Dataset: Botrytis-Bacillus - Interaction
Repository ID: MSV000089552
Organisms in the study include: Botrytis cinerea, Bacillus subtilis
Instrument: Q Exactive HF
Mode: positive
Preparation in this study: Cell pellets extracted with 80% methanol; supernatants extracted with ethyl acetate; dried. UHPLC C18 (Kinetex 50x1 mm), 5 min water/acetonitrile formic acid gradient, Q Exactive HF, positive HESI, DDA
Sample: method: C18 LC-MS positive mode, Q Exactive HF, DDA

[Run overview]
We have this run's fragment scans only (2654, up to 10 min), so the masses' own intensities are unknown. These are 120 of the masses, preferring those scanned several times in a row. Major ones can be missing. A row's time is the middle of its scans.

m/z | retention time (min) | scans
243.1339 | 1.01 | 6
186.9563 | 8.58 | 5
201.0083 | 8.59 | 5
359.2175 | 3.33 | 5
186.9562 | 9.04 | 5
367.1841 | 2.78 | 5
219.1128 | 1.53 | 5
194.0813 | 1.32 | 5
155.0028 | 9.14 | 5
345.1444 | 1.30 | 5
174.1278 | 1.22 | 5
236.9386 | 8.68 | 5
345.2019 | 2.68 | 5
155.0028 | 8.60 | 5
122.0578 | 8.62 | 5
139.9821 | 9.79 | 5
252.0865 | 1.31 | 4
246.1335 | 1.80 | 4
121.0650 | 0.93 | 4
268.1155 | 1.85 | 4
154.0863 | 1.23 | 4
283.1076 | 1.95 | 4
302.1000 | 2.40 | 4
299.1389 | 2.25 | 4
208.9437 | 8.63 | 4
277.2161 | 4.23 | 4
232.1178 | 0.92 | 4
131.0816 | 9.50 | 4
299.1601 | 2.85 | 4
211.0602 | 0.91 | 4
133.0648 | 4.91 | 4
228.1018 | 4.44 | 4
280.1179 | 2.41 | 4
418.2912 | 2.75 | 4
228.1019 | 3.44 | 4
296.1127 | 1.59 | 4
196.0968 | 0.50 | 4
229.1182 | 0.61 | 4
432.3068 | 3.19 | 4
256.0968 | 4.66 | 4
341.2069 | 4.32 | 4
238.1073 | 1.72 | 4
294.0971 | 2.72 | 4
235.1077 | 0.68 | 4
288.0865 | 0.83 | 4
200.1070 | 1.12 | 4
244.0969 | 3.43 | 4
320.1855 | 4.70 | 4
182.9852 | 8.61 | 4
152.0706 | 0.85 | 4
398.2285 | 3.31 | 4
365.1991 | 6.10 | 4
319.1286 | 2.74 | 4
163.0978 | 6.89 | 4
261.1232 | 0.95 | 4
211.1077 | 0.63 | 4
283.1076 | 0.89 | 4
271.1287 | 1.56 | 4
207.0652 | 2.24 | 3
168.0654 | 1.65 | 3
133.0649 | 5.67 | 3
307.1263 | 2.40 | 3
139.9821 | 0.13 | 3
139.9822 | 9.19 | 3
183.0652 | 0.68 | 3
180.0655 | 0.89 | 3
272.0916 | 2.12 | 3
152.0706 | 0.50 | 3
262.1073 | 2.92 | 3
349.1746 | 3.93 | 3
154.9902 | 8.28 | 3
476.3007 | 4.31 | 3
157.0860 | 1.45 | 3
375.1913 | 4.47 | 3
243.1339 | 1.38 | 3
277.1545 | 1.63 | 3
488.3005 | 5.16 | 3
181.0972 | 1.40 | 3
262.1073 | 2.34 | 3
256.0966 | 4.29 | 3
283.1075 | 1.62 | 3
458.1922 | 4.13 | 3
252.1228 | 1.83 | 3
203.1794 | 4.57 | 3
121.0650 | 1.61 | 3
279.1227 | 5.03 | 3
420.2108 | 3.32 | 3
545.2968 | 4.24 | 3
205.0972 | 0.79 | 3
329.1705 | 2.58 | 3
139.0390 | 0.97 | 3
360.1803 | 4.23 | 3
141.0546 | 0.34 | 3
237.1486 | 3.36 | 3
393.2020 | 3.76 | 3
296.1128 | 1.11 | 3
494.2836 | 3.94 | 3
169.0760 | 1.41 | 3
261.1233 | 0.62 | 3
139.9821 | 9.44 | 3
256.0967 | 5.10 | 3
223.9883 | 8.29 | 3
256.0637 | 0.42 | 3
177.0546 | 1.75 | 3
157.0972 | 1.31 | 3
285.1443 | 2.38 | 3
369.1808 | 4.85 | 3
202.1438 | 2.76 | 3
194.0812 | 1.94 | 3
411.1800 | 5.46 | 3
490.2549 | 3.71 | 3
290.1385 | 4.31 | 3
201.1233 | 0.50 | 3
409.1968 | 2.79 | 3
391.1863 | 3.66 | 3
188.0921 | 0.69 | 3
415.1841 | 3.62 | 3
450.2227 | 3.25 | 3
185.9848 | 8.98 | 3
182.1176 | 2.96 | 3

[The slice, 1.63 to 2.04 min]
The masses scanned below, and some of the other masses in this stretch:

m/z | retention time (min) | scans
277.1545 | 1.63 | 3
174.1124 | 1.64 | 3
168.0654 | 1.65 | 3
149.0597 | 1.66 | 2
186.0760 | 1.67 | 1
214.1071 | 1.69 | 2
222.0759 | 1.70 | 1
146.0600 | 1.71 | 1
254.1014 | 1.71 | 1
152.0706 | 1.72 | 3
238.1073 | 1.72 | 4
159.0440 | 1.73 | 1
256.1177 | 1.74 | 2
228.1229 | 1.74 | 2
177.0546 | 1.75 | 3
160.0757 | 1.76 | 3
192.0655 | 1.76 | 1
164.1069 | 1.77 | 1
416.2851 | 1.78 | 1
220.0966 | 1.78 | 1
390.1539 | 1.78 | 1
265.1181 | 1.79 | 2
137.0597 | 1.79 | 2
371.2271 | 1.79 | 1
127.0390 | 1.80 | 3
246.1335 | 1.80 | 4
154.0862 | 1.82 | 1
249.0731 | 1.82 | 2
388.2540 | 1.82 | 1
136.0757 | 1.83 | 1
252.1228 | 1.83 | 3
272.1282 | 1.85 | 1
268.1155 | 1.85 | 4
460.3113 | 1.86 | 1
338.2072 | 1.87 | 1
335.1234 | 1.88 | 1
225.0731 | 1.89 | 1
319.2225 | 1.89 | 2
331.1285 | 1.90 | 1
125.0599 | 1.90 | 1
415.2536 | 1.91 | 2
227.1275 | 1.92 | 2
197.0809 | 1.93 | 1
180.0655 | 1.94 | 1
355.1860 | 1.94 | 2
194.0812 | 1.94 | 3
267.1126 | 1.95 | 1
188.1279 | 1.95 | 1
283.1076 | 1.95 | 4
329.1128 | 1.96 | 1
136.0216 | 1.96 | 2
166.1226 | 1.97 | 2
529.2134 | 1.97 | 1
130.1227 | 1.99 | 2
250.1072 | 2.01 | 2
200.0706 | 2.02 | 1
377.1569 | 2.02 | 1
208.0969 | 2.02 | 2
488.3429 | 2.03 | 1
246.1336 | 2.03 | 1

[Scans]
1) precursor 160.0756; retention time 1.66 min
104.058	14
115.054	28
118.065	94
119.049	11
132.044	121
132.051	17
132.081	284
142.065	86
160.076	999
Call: Composition C10H10NO+; not identified further.
Peak formulas, by exact mass: 160.076: C10H10NO+ precursor | 142.065: C10H8N+ loss of H2O | 132.081: C9H10N+ loss of CO | 132.044: C8H6NO+ loss of C2H4 | 118.065: C8H8N+ loss of C2H2O | 115.054: C9H7+ loss of CH3NO

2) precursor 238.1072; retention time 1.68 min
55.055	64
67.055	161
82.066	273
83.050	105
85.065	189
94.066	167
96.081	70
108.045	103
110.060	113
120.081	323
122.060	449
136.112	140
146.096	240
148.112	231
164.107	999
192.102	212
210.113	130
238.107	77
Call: C12H16NO4+; most likely C12H15NO4 as [M+H]+. No structure assigned.
Peak formulas, by exact mass: 238.107: C12H16NO4+ precursor | 210.113: C11H16NO3+ loss of CO | 192.102: C11H14NO2+ loss of CH2O2 | 164.107: C10H14NO+ loss of C2H2O3 | 148.112: C10H14N+ loss of C2H2O4 | 146.096: C10H12N+ loss of C2H4O4 | 136.112: C9H14N+ | 122.060: C7H8NO+ | 120.081: C8H10N+ | 110.060: C6H8NO+ | 108.045: C6H6NO+ | 96.081: C6H10N+ | 94.066: C6H8N+ | 85.065: C5H9O+ | 83.050: C5H7O+ | 82.066: C5H8N+ | 67.055: C5H7+ | 55.055: C4H7+

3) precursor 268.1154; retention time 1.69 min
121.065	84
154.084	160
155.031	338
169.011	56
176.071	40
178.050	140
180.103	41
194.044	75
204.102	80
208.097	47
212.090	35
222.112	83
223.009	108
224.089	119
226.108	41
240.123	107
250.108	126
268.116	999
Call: C11H19NNaO5+; most likely C11H19NO5 as [M+Na]+. No structure assigned. Likely class: Carboxylic acids and derivatives.
Peak formulas, by exact mass: 268.116: C11H19NNaO5+ precursor | 226.108: C11H16NO4+ | 224.089: C9H15NNaO4+ loss of C2H4O | 212.090: C8H15NNaO4+ loss of C3H4O | 208.097: C11H14NO3+ | 180.103: C10H14NO2+ | 176.071: C10H10NO2+ | 169.011: C5H6NaO5+ loss of C6H13N | 155.031: C5H8NaO4+ | 154.084: C6H13NNaO2+ | 121.065: C8H9O+

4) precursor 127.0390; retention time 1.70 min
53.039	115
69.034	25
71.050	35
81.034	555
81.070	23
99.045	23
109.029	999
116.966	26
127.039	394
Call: Composition C6H7O3+; not identified further. May be an in-source fragment.
Peak formulas, by exact mass: 127.039: C6H7O3+ precursor | 109.029: C6H5O2+ loss of H2O | 81.034: C5H5O+ loss of CH2O2 | 53.039: C4H5+ loss of C2H2O3

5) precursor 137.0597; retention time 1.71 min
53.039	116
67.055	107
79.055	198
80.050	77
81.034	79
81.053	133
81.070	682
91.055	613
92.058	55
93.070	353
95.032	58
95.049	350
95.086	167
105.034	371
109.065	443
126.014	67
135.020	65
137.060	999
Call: Composition C8H9O2+; not identified further.
Peak formulas, by exact mass: 137.060: C8H9O2+ precursor | 109.065: C7H9O+ loss of CO | 105.034: C7H5O+ loss of CH4O | 95.049: C6H7O+ loss of C2H2O | 93.070: C7H9+ loss of CO2 | 91.055: C7H7+ loss of CH2O2 | 81.070: C6H9+ loss of C2O2 | 81.034: C5H5O+ loss of C3H4O | 79.055: C6H7+ loss of C2H2O2 | 67.055: C5H7+ loss of C3H2O2 | 53.039: C4H5+ loss of C4H4O2

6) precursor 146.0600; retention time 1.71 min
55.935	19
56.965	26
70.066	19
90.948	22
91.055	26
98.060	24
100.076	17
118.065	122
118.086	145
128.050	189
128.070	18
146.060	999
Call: Composition C9H8NO+; not identified further.
Peak formulas, by exact mass: 146.060: C9H8NO+ precursor | 128.050: C9H6N+ loss of H2O | 118.065: C8H8N+ loss of CO | 91.055: C7H7+ loss of C2HNO

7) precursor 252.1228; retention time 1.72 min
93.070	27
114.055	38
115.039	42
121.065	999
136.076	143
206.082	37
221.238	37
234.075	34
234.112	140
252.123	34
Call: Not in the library, but it fragments like 3-hydroxypentanoyl tyramine (CCC(O)CC(=O)NCCc1ccc(O)cc1) offset by +13.9793 = +O -H2. Likely C13H17NO4, observed as [M+H]+. Suggests CH2 oxidized to a carbonyl. Treat the relationship as a lead only.
Peak formulas, by exact mass: 252.123: C13H18NO4+ precursor | 234.112: C13H16NO3+ loss of H2O | 121.065: C8H9O+ | 114.055: C5H8NO2+ | 93.070: C7H9+

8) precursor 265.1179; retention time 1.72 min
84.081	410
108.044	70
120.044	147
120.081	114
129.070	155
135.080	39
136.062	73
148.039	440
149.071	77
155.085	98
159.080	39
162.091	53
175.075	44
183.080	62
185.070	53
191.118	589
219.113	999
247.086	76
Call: C13H17N2O4+; most likely C13H16N2O4 as [M+H]+. No structure assigned.
Peak formulas, by exact mass: 219.113: C12H15N2O2+ loss of CH2O2 | 191.118: C11H15N2O+ loss of C2H2O3 | 175.075: C11H11O2+ loss of C2H6N2O2 | 162.091: C10H12NO+ | 155.085: C12H11+ | 149.071: C8H9N2O+ | 148.039: C8H6NO2+ | 136.062: C4H10NO4+ | 129.070: C10H9+ | 120.081: C8H10N+ | 120.044: C7H6NO+ | 108.044: C6H6NO+ | 84.081: C5H10N+

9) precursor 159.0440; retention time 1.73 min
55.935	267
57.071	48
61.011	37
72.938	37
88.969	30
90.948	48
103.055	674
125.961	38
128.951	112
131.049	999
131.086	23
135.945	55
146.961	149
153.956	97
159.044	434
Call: Composition C10H7O2+; not identified further.
Peak formulas, by exact mass: 159.044: C10H7O2+ precursor | 131.049: C9H7O+ loss of CO | 103.055: C8H7+ loss of C2O2
Chance of each structure for C10H6O2 [M+H]+: 1,2-Naphthoquinone, O=C1C=Cc2ccccc2C1=O (21%) | 1,4-Naphthoquinone, O=C1C=CC(=O)c2ccccc21 (7%) | 3-methylideneindene-1,2-dione, C=C1C(=O)C(=O)c2ccccc21 (5%) | something else (67%)

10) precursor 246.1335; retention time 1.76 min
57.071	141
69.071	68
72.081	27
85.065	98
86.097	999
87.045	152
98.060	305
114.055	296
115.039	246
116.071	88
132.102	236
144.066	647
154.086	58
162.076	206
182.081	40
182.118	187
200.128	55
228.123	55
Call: Appears at about the same time as scan 3, and the two masses fit one molecule, C11H19NO5, as [M+Na]+ there and [M+H]+ here. That would make the ion C11H20NO5+.
Peak formulas, by exact mass: 228.123: C11H18NO4+ loss of H2O | 200.128: C10H18NO3+ loss of CH2O2 | 162.076: C6H12NO4+ loss of C5H8O | 144.066: C6H10NO3+ | 132.102: C6H14NO2+ | 115.039: C5H7O3+ | 98.060: C5H8NO+ | 87.045: C4H7O2+ | 86.097: C5H12N+ | 85.065: C5H9O+ | 72.081: C4H10N+ | 69.071: C5H9+ | 57.071: C4H9+

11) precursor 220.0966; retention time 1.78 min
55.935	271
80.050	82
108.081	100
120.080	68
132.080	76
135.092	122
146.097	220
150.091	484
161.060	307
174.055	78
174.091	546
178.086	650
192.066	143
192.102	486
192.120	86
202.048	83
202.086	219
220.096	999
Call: Elutes with scan 2, and the two masses fit one molecule, C12H15NO4, as [M+H]+ there and [M+H-H2O]+ here. So this ion is probably C12H14NO3+.
Peak formulas, by exact mass: 220.096: C12H14NO3+ precursor | 202.086: C12H12NO2+ loss of H2O | 192.102: C11H14NO2+ loss of CO | 192.066: C10H10NO3+ loss of C2H4 | 178.086: C10H12NO2+ loss of C2H2O | 174.091: C11H12NO+ loss of CH2O2 | 174.055: C10H8NO2+ loss of C2H6O | 161.060: C10H9O2+ loss of C2H5NO | 150.091: C9H12NO+ loss of C3H2O2 | 146.097: C10H12N+ loss of C2H2O3 | 132.080: C9H10N+ loss of C3H4O3 | 120.080: C8H10N+ | 108.081: C7H10N+ | 80.050: C5H6N+

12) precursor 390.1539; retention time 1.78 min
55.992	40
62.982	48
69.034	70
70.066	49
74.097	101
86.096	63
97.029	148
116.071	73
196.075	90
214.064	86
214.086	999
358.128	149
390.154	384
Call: Precursor loses CH4O to 358.128. Low-mass fragments fit 116.071 C5H10NO2+, 97.029 C5H5O2+, 86.096 C5H12N+, 74.097 C4H12N+, 69.034 C4H5O+.

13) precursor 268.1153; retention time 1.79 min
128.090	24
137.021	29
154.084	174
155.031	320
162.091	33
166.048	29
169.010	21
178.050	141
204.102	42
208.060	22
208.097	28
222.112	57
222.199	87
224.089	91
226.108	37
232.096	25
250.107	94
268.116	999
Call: C11H19NNaO5+; most likely C11H19NO5 as [M+Na]+. No structure assigned. Likely class: Carboxylic acids and derivatives.
Peak formulas, by exact mass: 268.116: C11H19NNaO5+ precursor | 226.108: C11H16NO4+ | 224.089: C9H15NNaO4+ loss of C2H4O | 208.097: C11H14NO3+ | 169.010: C5H6NaO5+ loss of C6H13N | 166.048: C6H9NNaO3+ | 162.091: C10H12NO+ | 155.031: C5H8NaO4+ | 154.084: C6H13NNaO2+ | 137.021: C5H6NaO3+

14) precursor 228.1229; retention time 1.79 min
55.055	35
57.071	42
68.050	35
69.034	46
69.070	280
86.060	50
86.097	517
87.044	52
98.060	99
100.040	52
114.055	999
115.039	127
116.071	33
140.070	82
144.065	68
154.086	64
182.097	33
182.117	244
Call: Composition C11H18NO4+; not identified further.
Peak formulas, by exact mass: 182.117: C10H16NO2+ loss of CH2O2 | 154.086: C8H12NO2+ loss of C3H6O2 | 144.065: C6H10NO3+ loss of C5H8O | 140.070: C7H10NO2+ loss of C4H8O2 | 115.039: C5H7O3+ | 114.055: C5H8NO2+ | 100.040: C4H6NO2+ | 98.060: C5H8NO+ | 87.044: C4H7O2+ | 86.097: C5H12N+ | 86.060: C4H8NO+ | 69.070: C5H9+ | 69.034: C4H5O+ | 57.071: C4H9+
Chance of each structure: CCC(C)C(C(=O)O)N1C(=O)CC(C)C1=O as [M+H]+ (6%) | CCC(C)C(NC(=O)C(C)CC(=O)O)C(=O)O as [M+H-H2O]+ (in silico) (4%) | something else (90%)

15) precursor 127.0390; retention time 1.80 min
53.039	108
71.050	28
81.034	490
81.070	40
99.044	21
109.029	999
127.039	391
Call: Composition C6H7O3+; not identified further.
Peak formulas, by exact mass: 127.039: C6H7O3+ precursor | 109.029: C6H5O2+ loss of H2O | 81.034: C5H5O+ loss of CH2O2 | 53.039: C4H5+ loss of C2H2O3

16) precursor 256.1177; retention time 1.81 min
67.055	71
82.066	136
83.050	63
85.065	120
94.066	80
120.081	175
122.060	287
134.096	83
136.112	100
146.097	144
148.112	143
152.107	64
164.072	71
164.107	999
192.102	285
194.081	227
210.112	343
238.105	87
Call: C12H18NO5+; most likely C12H17NO5 as [M+H]+. No structure assigned.
Peak formulas, by exact mass: 210.112: C11H16NO3+ loss of CH2O2 | 194.081: C10H12NO3+ loss of C2H6O2 | 192.102: C11H14NO2+ loss of CH2O2 + H2O | 164.107: C10H14NO+ loss of C2H4O4 | 152.107: C9H14NO+ | 148.112: C10H14N+ | 146.097: C10H12N+ | 136.112: C9H14N+ | 134.096: C9H12N+ | 122.060: C7H8NO+ | 120.081: C8H10N+ | 94.066: C6H8N+ | 85.065: C5H9O+ | 83.050: C5H7O+ | 82.066: C5H8N+ | 67.055: C5H7+
Chance of each structure for C12H17NO5 [M+H]+: O=Cc1ccc(CO)n1CCCCC(O)C(=O)O (in silico) (15%) | something else (85%)

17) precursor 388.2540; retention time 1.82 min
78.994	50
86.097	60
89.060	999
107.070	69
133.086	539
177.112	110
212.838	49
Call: [M+NH4]+ of C16H34O9: Octaethylene glycol, OCCOCCOCCOCCOCCOCCOCCOCCO.
Peak formulas, by exact mass: 177.112: C8H17O4+ | 133.086: C6H13O3+ | 107.070: C4H11O3+ | 89.060: C4H9O2+
Chance of each structure for C16H34O9 [M+NH4]+: Octaethylene glycol, OCCOCCOCCOCCOCCOCCOCCOCCO (91%) | something else (9%)

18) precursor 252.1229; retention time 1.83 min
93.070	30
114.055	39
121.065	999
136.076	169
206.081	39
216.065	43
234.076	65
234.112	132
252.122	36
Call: C13H18NO4+; most likely C13H17NO4 as [M+H]+. No structure assigned.
Peak formulas, by exact mass: 252.122: C13H18NO4+ precursor | 234.112: C13H16NO3+ loss of H2O | 136.076: C8H10NO+ | 121.065: C8H9O+
Chance of each structure for C13H17NO4 [M+H]+: 5-[2-(4-hydroxyphenyl)ethylamino]-5-oxopentanoic acid, O=C(O)CCCC(=O)NCCc1ccc(O)cc1 (in silico) (20%) | something else (80%)

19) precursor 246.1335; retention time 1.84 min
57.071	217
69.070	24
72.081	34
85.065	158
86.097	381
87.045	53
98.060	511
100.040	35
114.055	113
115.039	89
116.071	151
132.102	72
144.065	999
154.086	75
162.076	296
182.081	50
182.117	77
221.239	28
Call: Appears at about the same time as scan 3, and together they fit one molecule, C11H19NO5, as [M+Na]+ there and [M+H]+ here. The ion is then C11H20NO5+.
Peak formulas, by exact mass: 162.076: C6H12NO4+ loss of C5H8O | 144.065: C6H10NO3+ | 116.071: C5H10NO2+ | 98.060: C5H8NO+ | 85.065: C5H9O+ | 57.071: C4H9+

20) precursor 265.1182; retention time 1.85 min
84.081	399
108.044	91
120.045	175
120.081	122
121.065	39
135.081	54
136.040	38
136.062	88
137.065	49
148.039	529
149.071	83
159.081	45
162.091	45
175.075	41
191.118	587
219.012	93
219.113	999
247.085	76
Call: C13H17N2O4+; most likely C13H16N2O4 as [M+H]+. No structure assigned.
Peak formulas, by exact mass: 219.113: C12H15N2O2+ loss of CH2O2 | 191.118: C11H15N2O+ loss of C2H2O3 | 175.075: C11H11O2+ loss of C2H6N2O2 | 162.091: C10H12NO+ | 159.081: C11H11O+ | 149.071: C8H9N2O+ | 148.039: C8H6NO2+ | 136.062: C4H10NO4+ | 135.081: C9H11O+ | 120.081: C8H10N+ | 120.045: C7H6NO+ | 108.044: C6H6NO+ | 84.081: C5H10N+

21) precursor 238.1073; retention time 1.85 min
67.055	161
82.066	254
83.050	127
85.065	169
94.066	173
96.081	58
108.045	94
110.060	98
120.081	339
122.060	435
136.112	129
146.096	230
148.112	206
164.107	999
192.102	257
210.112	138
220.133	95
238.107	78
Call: Comes out with scan 16, and together they fit one molecule, C12H17NO5, as [M+H]+ there and [M+H-H2O]+ here. So this ion is probably C12H16NO4+.
Peak formulas, by exact mass: 238.107: C12H16NO4+ precursor | 210.112: C11H16NO3+ loss of CO | 192.102: C11H14NO2+ loss of CH2O2 | 164.107: C10H14NO+ loss of C2H2O3 | 148.112: C10H14N+ loss of C2H2O4 | 146.096: C10H12N+ loss of C2H4O4 | 136.112: C9H14N+ | 122.060: C7H8NO+ | 120.081: C8H10N+ | 110.060: C6H8NO+ | 108.045: C6H6NO+ | 96.081: C6H10N+ | 94.066: C6H8N+ | 85.065: C5H9O+ | 83.050: C5H7O+ | 82.066: C5H8N+ | 67.055: C5H7+

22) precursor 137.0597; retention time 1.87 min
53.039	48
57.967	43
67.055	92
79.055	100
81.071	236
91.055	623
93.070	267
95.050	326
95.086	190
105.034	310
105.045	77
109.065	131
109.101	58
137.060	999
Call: Composition C8H9O2+; not identified further.
Peak formulas, by exact mass: 137.060: C8H9O2+ precursor | 109.065: C7H9O+ loss of CO | 105.034: C7H5O+ loss of CH4O | 95.050: C6H7O+ loss of C2H2O | 93.070: C7H9+ loss of CO2 | 91.055: C7H7+ loss of CH2O2 | 81.071: C6H9+ loss of C2O2 | 79.055: C6H7+ loss of C2H2O2 | 67.055: C5H7+ loss of C3H2O2 | 53.039: C4H5+ loss of C4H4O2

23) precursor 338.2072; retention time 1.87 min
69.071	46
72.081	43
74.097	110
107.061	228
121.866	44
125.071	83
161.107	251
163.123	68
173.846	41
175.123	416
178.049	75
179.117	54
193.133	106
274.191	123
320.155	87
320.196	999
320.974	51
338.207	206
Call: C17H28N3O4+; most likely C17H27N3O4 as [M+H]+. No structure assigned.
Peak formulas, by exact mass: 338.207: C17H28N3O4+ precursor | 274.191: C16H24N3O+ loss of CH2O2 + H2O | 193.133: C11H17N2O+ | 175.123: C11H15N2+ | 163.123: C10H15N2+ | 161.107: C10H13N2+ | 125.071: C6H9N2O+ | 107.061: C6H7N2+ | 74.097: C4H12N+ | 72.081: C4H10N+ | 69.071: C5H9+

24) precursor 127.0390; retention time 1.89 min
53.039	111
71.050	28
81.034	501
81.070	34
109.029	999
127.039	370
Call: Composition C6H7O3+; not identified further.
Peak formulas, by exact mass: 127.039: C6H7O3+ precursor | 109.029: C6H5O2+ loss of H2O | 81.034: C5H5O+ loss of CH2O2 | 53.039: C4H5+ loss of C2H2O3

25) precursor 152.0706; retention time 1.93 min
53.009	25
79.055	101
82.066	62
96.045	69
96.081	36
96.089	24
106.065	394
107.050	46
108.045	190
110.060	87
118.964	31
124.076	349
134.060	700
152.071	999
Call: Composition C8H10NO2+; not identified further.
Peak formulas, by exact mass: 152.071: C8H10NO2+ precursor | 134.060: C8H8NO+ loss of H2O | 124.076: C7H10NO+ loss of CO | 110.060: C6H8NO+ loss of C2H2O | 108.045: C6H6NO+ loss of C2H4O | 107.050: C7H7O+ loss of CH3NO | 106.065: C7H8N+ loss of CH2O2 | 96.081: C6H10N+ loss of C2O2 | 96.045: C5H6NO+ loss of C3H4O | 82.066: C5H8N+ loss of C3H2O2 | 79.055: C6H7+ loss of C2H3NO2

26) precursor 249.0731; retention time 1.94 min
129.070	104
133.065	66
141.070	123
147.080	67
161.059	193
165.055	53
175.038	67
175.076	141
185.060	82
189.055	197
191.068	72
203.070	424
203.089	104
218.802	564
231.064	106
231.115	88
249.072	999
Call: Composition C11H14NaO5+; not identified further. This ion alone may not settle the call.

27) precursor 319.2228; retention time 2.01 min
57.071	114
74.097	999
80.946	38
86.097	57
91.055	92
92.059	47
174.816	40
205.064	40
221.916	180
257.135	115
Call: Low-mass fragments fit 91.055 C7H7+, 86.097 C5H12N+, 74.097 C4H12N+. Ranked ion formulas (unconfirmed): C15H31N2O5+ 0.41.

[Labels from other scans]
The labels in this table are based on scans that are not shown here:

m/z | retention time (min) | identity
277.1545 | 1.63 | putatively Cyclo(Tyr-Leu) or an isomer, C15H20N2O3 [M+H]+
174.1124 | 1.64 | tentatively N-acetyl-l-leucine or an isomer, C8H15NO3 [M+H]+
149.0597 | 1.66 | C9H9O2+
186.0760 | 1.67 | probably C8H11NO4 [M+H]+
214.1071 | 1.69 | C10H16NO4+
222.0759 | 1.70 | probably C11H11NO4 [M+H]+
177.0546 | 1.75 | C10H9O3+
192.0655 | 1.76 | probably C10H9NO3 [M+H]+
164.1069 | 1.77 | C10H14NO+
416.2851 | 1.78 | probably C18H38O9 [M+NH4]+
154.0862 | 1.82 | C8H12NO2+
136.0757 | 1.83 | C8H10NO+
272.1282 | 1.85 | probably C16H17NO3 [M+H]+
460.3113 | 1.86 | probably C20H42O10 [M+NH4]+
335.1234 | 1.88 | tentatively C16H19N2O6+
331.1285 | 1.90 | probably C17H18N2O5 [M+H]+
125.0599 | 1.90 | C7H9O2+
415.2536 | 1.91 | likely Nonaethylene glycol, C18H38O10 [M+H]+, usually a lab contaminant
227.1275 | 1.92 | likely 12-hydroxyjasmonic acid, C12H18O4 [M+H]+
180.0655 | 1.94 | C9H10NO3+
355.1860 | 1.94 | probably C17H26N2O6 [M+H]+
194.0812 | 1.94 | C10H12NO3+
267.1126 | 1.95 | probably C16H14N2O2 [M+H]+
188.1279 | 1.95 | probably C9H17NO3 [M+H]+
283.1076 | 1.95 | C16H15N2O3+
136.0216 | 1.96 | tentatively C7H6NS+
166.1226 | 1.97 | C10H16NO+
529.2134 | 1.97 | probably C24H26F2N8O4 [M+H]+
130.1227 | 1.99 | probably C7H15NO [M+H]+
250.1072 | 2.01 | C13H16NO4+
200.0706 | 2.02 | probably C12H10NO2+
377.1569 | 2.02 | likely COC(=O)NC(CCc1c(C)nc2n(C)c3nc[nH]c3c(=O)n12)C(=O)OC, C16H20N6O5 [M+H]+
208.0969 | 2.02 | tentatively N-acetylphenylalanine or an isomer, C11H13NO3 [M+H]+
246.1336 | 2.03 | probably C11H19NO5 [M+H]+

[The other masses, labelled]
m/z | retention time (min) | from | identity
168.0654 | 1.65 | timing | probably [M+H-H2O]+ of the molecule that gives 186.0760 (C8H11NO4)
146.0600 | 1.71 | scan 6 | C9H8NO+
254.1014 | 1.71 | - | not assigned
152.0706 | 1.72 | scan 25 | C8H10NO2+
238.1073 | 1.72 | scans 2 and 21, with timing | probably [M+H-H2O]+ of the molecule that gives 256.1177 (C12H17NO5)
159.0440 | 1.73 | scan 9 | C10H7O2+
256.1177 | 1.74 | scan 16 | probably C12H17NO5 [M+H]+
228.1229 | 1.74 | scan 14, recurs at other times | C11H18NO4+ (perhaps background, or a peak's tail)
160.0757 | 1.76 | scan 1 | C10H10NO+
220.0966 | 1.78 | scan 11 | C12H14NO3+
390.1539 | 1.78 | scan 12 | not assigned
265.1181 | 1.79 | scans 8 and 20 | probably C13H16N2O4 [M+H]+
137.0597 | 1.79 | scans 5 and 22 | C8H9O2+
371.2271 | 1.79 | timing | probably [M+H]+ of the molecule that gives 388.2540 (Octaethylene glycol), usually a lab contaminant
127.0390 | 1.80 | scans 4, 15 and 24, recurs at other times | C6H7O3+ (perhaps background, or a peak's tail)
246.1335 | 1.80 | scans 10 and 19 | probably C11H19NO5 [M+H]+
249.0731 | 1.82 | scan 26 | probably C11H14NaO5+
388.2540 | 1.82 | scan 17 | Octaethylene glycol, C16H34O9 [M+NH4]+, usually a lab contaminant
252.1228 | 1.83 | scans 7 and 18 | probably C13H17NO4 [M+H]+
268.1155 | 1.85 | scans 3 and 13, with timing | probably [M+Na]+ of the molecule that gives 246.1335 (C11H19NO5)
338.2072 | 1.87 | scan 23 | probably C17H27N3O4 [M+H]+
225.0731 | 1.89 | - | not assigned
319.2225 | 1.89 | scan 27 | not assigned
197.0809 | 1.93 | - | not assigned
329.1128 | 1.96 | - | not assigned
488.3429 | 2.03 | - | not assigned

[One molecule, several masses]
- At 1.67 min, 2 masses probably come from one molecule, C8H11NO4: 186.0760 [M+H]+ and 168.0654 [M+H-H2O]+.
- At 1.74 min, 2 masses probably come from one molecule, C12H17NO5: 256.1177 [M+H]+ and 238.1073 [M+H-H2O]+.
- At 1.80 min, 2 masses probably come from one molecule, C11H19NO5: 246.1335 [M+H]+ and 268.1155 [M+Na]+.
- At 1.82 min, 2 masses probably come from one molecule, Octaethylene glycol (C16H34O9), usually a lab contaminant: 388.2540 [M+NH4]+ and 371.2271 [M+H]+.